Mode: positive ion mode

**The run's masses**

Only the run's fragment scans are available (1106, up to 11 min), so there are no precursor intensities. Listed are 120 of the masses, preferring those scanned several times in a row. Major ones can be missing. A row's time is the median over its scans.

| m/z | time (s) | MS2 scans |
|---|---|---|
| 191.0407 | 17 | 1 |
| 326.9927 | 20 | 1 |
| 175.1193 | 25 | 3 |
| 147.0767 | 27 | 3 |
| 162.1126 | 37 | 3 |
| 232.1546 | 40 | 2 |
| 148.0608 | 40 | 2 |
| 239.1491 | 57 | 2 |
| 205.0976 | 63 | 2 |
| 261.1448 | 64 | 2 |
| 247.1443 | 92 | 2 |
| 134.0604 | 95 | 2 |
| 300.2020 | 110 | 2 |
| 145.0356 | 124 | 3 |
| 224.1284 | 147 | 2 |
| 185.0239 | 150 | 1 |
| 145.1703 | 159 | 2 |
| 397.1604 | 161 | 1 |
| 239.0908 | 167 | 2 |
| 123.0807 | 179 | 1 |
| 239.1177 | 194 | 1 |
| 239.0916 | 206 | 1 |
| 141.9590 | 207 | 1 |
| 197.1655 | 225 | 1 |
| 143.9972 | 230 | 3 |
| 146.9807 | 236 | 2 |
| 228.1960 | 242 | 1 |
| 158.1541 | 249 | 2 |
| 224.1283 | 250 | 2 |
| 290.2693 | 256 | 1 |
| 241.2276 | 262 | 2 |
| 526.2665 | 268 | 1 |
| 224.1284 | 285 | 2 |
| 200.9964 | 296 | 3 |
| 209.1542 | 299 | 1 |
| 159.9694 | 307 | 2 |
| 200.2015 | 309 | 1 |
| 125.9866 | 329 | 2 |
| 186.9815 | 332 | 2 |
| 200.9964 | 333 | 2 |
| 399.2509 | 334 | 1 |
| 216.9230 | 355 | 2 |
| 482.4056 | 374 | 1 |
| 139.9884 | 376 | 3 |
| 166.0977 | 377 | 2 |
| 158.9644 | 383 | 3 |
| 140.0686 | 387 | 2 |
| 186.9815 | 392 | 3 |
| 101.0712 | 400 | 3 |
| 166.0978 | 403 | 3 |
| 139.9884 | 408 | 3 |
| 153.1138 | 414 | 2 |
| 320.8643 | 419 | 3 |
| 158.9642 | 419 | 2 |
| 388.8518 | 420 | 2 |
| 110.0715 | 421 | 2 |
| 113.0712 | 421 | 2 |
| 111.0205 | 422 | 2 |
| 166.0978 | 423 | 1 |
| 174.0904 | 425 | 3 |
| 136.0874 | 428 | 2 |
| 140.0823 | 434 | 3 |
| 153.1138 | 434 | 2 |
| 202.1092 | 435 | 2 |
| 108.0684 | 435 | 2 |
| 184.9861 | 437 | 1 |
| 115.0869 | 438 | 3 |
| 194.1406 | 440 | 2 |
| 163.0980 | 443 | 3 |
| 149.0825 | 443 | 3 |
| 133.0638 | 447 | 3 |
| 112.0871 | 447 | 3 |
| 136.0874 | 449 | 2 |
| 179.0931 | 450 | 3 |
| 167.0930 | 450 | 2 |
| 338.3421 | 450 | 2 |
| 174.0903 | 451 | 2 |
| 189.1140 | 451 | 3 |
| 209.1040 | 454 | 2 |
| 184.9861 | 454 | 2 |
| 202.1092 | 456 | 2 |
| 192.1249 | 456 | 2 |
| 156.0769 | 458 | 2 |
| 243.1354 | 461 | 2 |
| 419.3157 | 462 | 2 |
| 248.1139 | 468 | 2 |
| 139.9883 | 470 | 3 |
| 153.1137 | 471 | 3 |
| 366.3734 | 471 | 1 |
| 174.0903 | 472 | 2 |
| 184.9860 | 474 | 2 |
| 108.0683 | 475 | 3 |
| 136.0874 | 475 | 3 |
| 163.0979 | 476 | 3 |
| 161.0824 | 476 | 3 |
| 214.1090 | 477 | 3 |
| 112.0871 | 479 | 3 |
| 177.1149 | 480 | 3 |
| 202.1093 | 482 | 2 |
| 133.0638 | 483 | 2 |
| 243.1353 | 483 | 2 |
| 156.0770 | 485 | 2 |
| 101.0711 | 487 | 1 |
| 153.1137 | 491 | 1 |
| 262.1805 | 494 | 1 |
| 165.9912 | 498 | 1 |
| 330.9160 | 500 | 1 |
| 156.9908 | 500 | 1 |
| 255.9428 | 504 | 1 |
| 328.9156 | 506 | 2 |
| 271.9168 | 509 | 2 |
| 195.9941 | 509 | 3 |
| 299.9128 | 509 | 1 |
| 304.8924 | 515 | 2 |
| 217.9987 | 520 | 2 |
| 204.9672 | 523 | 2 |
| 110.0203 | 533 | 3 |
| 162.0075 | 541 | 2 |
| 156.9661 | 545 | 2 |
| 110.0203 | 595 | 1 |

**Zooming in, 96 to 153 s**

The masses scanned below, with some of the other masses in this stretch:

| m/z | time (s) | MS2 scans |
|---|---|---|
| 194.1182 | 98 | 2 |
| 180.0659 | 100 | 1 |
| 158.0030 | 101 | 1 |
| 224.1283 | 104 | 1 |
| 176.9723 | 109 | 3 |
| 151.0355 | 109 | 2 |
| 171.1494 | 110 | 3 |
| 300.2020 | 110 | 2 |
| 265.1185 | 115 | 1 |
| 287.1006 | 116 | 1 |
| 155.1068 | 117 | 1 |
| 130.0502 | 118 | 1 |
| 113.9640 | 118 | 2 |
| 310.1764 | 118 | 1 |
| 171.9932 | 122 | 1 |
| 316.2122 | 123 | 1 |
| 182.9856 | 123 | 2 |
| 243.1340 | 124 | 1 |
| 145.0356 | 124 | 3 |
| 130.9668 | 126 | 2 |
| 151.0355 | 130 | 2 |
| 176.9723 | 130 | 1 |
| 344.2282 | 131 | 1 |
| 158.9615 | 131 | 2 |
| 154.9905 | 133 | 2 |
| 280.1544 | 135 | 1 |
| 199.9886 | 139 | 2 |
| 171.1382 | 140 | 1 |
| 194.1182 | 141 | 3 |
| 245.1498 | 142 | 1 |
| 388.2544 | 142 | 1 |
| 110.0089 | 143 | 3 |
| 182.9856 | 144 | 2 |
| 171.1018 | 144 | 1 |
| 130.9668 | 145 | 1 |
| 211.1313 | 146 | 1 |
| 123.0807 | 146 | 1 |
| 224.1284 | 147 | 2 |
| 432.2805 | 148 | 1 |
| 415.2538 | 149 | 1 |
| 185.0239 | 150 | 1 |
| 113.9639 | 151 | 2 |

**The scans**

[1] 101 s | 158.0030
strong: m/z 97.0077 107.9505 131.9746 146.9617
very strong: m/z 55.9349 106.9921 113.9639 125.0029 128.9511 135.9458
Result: Reads as inorganic or metal-containing ion. A better scan would help confirm this. Confidence 0.78.

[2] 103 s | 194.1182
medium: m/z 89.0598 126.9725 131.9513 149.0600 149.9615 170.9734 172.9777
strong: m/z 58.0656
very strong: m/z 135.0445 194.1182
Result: Tentative composition C11H16NO2+. Confidence 0.66.
Annotated peaks:
58.0656 C3H8N+
135.0445 C8H7O2+ (C3H9N lost)
149.0600 C9H9O2+ (C2H7N lost)
194.1182 C11H16NO2+ (precursor)
Possible structures for C11H16NO2 [M]+ (probability):
(3-carboxyphenyl)methyl-trimethylazanium, C[N+](C)(C)Cc1cccc(C(=O)O)c1, p=0.47
(4-carboxyphenyl)methyl-trimethylazanium, C[N+](C)(C)Cc1ccc(C(=O)O)cc1, p=0.05
none of these, p=0.48

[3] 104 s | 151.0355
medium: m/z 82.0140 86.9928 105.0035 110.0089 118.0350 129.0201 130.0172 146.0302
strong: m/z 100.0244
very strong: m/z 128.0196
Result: Likely magnesium adduct ion: MgC5H7N2O2+. Confidence 0.79.

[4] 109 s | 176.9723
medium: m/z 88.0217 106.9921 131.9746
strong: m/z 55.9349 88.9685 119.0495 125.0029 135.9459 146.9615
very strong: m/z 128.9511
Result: Reads as inorganic or metal-containing ion. Confidence 0.80.

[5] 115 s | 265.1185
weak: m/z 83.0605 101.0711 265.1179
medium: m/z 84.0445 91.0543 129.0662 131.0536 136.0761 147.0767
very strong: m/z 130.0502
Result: [M+H]+ of Phenylacetylglutamine (C13H16N2O4); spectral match. NC(=O)CCC(NC(=O)Cc1ccccc1)C(=O)O.
Annotated peaks:
83.0605 C4H7N2+
84.0445 C4H6NO+
91.0543 C7H7+ benzyl/tropylium
101.0711 C4H9N2O+
129.0662 C5H9N2O2+
130.0502 C5H8NO3+ (piece *C(CCC(N)=O)C(=O)O)
136.0761 C8H10NO+ (piece *NC(=O)Cc1ccccc1)
147.0767 C5H11N2O3+ (piece *NC(CCC(N)=O)C(=O)O)
265.1179 C13H17N2O4+ (precursor)

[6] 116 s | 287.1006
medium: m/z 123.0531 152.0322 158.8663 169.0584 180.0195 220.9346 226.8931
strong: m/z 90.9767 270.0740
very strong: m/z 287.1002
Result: Comes out with scan 5, and the two masses fit one molecule, C13H16N2O4, as [M+H]+ there and [M+Na]+ here. Likely Phenylacetylglutamine, NC(=O)CCC(NC(=O)Cc1ccccc1)C(=O)O (C13H16N2O4, [M+Na]+).

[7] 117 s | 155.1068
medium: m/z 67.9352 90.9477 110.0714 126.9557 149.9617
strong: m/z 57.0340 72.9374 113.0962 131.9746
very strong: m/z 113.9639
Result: Tentative composition C9H15O2+. Some main peaks are unassigned, so the spectrum may be mixed.

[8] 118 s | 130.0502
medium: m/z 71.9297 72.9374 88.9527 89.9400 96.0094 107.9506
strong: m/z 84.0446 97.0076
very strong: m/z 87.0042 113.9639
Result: The ion is C5H8NO3+. Possibly formed in the source. Some main peaks are unassigned, so the spectrum may be mixed.

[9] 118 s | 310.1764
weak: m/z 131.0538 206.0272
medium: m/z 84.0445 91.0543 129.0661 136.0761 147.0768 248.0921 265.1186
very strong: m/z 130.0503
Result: Likely formula C15H20N2O4 ([M+NH4]+, ion C15H24N3O4+). Confidence 0.81.
Annotated peaks:
84.0445 C4H6NO+
91.0543 C7H7+
129.0661 C5H9N2O2+
130.0503 C5H8NO3+
136.0761 C8H10NO+
147.0768 C5H11N2O3+
265.1186 C13H17N2O4+ (C2H7N lost)
Possible structures for C15H20N2O4 [M+NH4]+ (probability):
Phenyl-butyryl-glutamine, NC(=O)CCC(NC(=O)CCCc1ccccc1)C(=O)O, p=0.14
none of these, p=0.86

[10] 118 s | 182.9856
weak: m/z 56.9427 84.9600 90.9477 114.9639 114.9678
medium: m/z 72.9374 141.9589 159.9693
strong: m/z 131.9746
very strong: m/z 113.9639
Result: Reads as inorganic or metal-containing ion. Confidence 0.80.

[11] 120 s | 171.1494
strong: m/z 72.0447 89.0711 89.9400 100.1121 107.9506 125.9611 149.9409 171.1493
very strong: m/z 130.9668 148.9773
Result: Likely formula C9H18N2O ([M+H]+, ion C9H19N2O+). Some main peaks are unassigned, so the spectrum may be mixed.

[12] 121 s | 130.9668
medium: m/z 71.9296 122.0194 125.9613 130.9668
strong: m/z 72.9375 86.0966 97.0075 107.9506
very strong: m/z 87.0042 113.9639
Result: Likely iron adduct ion: FeC2H5NO2+. Confidence 0.97.

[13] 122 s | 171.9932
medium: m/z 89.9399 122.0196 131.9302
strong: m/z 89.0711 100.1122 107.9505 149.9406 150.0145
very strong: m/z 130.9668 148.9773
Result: Reads as inorganic or metal-containing ion. Confidence 0.80.

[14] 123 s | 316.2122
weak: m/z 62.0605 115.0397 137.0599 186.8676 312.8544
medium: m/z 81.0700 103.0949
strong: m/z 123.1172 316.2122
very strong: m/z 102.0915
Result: Likely formula C16H29NO5 ([M+H]+, ion C16H30NO5+). Confidence 0.89.
Annotated peaks:
62.0605 C2H8NO+
81.0700 C6H9+
102.0915 C5H12NO+
123.1172 C9H15+
137.0599 C8H9O2+
316.2122 C16H30NO5+ (precursor)
Possible structures for C16H29NO5 [M+H]+ (probability):
COC(=O)CCC(=O)OCCN1C(C)(C)CC(O)CC1(C)C, p=0.11
CC1(C)CC(OC(=O)CCCC(=O)O)CC(C)(C)N1CCO (in silico), p=0.03
COC(=O)CCC(=O)OC1CC(C)(C)N(CCO)C(C)(C)C1 (in silico), p=0.03
none of these, p=0.83

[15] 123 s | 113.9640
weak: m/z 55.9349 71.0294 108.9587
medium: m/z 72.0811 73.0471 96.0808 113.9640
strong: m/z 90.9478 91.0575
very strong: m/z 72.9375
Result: Likely iron adduct ion: FeC2H4NO+. Confidence 0.97.

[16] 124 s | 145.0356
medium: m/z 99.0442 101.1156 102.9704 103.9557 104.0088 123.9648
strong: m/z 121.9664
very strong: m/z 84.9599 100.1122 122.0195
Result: Low-mass fragments fit 99.0442 C5H7O2+.

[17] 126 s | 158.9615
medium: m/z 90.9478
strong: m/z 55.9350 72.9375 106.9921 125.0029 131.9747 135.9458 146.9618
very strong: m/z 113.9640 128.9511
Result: Reads as salt cluster ion. Confidence 0.80.

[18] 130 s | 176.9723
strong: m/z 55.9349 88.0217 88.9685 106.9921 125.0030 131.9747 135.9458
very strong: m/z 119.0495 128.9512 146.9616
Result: Likely iron adduct ion: FeC3H7NO4+. Confidence 0.95.

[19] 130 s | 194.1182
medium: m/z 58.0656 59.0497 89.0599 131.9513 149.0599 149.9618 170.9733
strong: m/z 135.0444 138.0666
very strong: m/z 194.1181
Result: The ion is C11H16NO2+. A better scan would help confirm this.

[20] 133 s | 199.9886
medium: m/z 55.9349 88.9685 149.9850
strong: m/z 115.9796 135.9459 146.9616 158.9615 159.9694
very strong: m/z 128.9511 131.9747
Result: Reads as inorganic or metal-containing ion. Confidence 0.80.

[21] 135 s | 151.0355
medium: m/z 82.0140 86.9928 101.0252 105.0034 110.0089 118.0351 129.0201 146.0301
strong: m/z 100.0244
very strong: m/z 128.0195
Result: Likely magnesium adduct ion: MgC5H7N2O2+. Confidence 0.79.

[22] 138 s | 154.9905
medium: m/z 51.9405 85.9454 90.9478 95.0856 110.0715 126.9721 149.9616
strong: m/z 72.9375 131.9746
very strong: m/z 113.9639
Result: Reads as inorganic or metal-containing ion. Confidence 0.80.

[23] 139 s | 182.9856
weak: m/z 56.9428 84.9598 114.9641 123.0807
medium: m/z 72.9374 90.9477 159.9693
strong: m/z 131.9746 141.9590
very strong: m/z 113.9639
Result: Reads as inorganic or metal-containing ion. Confidence 0.80.

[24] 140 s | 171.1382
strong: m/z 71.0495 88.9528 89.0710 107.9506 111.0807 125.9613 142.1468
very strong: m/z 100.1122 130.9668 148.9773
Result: Likely formula C10H18O2 ([M+H]+, ion C10H19O2+). Some main peaks are unassigned, so the spectrum may be mixed.

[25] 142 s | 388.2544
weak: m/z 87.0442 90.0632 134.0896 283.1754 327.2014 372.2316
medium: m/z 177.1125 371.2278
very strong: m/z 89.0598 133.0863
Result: Likely Octaethylene glycol, OCCOCCOCCOCCOCCOCCOCCOCCO (C16H34O9, [M+NH4]+). Confidence 0.90. Likely class: Organooxygen compounds.
Annotated peaks:
89.0598 C4H9O2+ (piece *CCOCCO)
133.0863 C6H13O3+ (piece *CCOCCOCCO)
177.1125 C8H17O4+ (piece *CCOCCOCCOCCO)
371.2278 C16H35O9+ (NH3 lost)
Possible structures for C16H34O9 [M+NH4]+ (probability):
Octaethylene glycol, OCCOCCOCCOCCOCCOCCOCCOCCO, p=0.90
none of these, p=0.10

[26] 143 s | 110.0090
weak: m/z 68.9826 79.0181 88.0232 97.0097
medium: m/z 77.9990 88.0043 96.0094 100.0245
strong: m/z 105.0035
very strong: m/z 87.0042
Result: Likely magnesium adduct ion: MgC3H4NO2+. Confidence 0.94.

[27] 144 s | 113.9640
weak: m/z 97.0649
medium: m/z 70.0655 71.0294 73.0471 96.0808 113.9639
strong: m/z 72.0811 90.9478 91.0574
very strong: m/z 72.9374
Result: Likely iron adduct ion: FeC2H4NO+. Confidence 0.97.

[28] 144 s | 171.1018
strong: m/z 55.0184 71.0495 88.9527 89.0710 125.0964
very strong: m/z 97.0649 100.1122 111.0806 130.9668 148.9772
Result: Likely formula C9H14O3 ([M+H]+, ion C9H15O3+). Some main peaks are unassigned, so the spectrum may be mixed.

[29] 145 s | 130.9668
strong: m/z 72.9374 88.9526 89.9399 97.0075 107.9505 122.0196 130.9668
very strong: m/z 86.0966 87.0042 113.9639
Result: Likely iron adduct ion: FeC2H5NO2+. Confidence 0.97.

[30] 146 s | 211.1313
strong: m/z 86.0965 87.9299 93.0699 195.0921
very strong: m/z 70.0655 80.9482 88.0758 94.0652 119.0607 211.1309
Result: Low-mass fragments fit 93.0699 C7H9+, 88.0758 C4H10NO+, 86.0965 C5H12N+.

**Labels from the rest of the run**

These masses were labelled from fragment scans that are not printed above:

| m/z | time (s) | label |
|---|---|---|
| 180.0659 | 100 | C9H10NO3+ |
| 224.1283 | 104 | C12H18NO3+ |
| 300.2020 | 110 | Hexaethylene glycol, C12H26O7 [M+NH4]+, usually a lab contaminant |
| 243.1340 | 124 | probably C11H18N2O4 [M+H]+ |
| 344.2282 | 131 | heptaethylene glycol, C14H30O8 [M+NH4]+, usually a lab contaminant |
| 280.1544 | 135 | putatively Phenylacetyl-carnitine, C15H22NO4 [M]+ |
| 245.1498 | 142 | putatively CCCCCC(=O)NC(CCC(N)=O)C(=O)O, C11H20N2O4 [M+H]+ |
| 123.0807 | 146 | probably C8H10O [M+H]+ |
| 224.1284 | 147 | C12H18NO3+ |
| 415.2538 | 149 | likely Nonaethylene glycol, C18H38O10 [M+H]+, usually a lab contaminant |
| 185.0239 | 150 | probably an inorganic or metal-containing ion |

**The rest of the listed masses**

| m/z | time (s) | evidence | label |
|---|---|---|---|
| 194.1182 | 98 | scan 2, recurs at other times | tentatively C11H16NO2+ (perhaps background, or a peak's tail) |
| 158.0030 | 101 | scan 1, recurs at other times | probably an inorganic or metal-containing ion (perhaps background, or a peak's tail) |
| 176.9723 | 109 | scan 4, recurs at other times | probably an inorganic or metal-containing ion (perhaps background, or a peak's tail) |
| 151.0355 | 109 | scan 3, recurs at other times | probably a magnesium adduct ion (perhaps background, or a peak's tail) |
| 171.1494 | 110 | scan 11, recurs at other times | probably C9H18N2O [M+H]+ (the spectrum may be mixed) (perhaps background, or a peak's tail) |
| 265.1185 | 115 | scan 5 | putatively Phenylacetylglutamine, C13H16N2O4 [M+H]+ |
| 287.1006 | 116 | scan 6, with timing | probably [M+Na]+ of the molecule that gives 265.1185 (putatively Phenylacetylglutamine) |
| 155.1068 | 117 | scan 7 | tentatively C9H15O2+ (the spectrum may be mixed) |
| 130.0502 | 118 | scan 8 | probably C5H8NO3+ (the spectrum may be mixed) |
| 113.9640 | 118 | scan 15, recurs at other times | probably an iron adduct ion (perhaps background, or a peak's tail) |
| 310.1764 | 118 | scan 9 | probably C15H20N2O4 [M+NH4]+ |
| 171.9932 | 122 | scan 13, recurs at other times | probably an inorganic or metal-containing ion (perhaps background, or a peak's tail) |
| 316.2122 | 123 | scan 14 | probably C16H29NO5 [M+H]+ |
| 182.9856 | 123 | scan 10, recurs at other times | probably an inorganic or metal-containing ion (perhaps background, or a peak's tail) |
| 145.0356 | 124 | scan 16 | no label |
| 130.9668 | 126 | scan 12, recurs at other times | probably an iron adduct ion (perhaps background, or a peak's tail) |
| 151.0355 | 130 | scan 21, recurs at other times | probably a magnesium adduct ion (perhaps background, or a peak's tail) |
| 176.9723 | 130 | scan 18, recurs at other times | probably an iron adduct ion (perhaps background, or a peak's tail) |
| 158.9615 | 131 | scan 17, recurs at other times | probably a salt cluster ion (perhaps background, or a peak's tail) |
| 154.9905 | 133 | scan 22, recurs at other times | probably an inorganic or metal-containing ion (perhaps background, or a peak's tail) |
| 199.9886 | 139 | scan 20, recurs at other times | probably an inorganic or metal-containing ion (perhaps background, or a peak's tail) |
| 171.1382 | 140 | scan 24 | probably C10H18O2 [M+H]+ (the spectrum may be mixed) |
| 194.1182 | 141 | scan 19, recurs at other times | probably C11H16NO2+ (perhaps background, or a peak's tail) |
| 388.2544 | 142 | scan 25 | likely Octaethylene glycol, C16H34O9 [M+NH4]+, usually a lab contaminant |
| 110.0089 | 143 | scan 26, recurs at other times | probably a magnesium adduct ion (perhaps background, or a peak's tail) |
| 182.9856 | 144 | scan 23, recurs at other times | probably an inorganic or metal-containing ion (perhaps background, or a peak's tail) |
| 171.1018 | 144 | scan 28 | probably C9H14O3 [M+H]+ (the spectrum may be mixed) |
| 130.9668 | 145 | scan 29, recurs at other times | probably an iron adduct ion (perhaps background, or a peak's tail) |
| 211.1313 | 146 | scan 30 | no label |
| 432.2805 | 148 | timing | probably [M+NH4]+ of the molecule that gives 415.2538 (likely Nonaethylene glycol), usually a lab contaminant |
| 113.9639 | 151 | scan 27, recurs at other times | probably an iron adduct ion (perhaps background, or a peak's tail) |

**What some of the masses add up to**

- At 115 s, 2 masses probably come from one molecule, putatively Phenylacetylglutamine (C13H16N2O4): 265.1185 [M+H]+ and 287.1006 [M+Na]+.
- At 149 s, 2 masses probably come from one molecule, likely Nonaethylene glycol (C18H38O10), usually a lab contaminant: 415.2538 [M+H]+ and 432.2805 [M+NH4]+.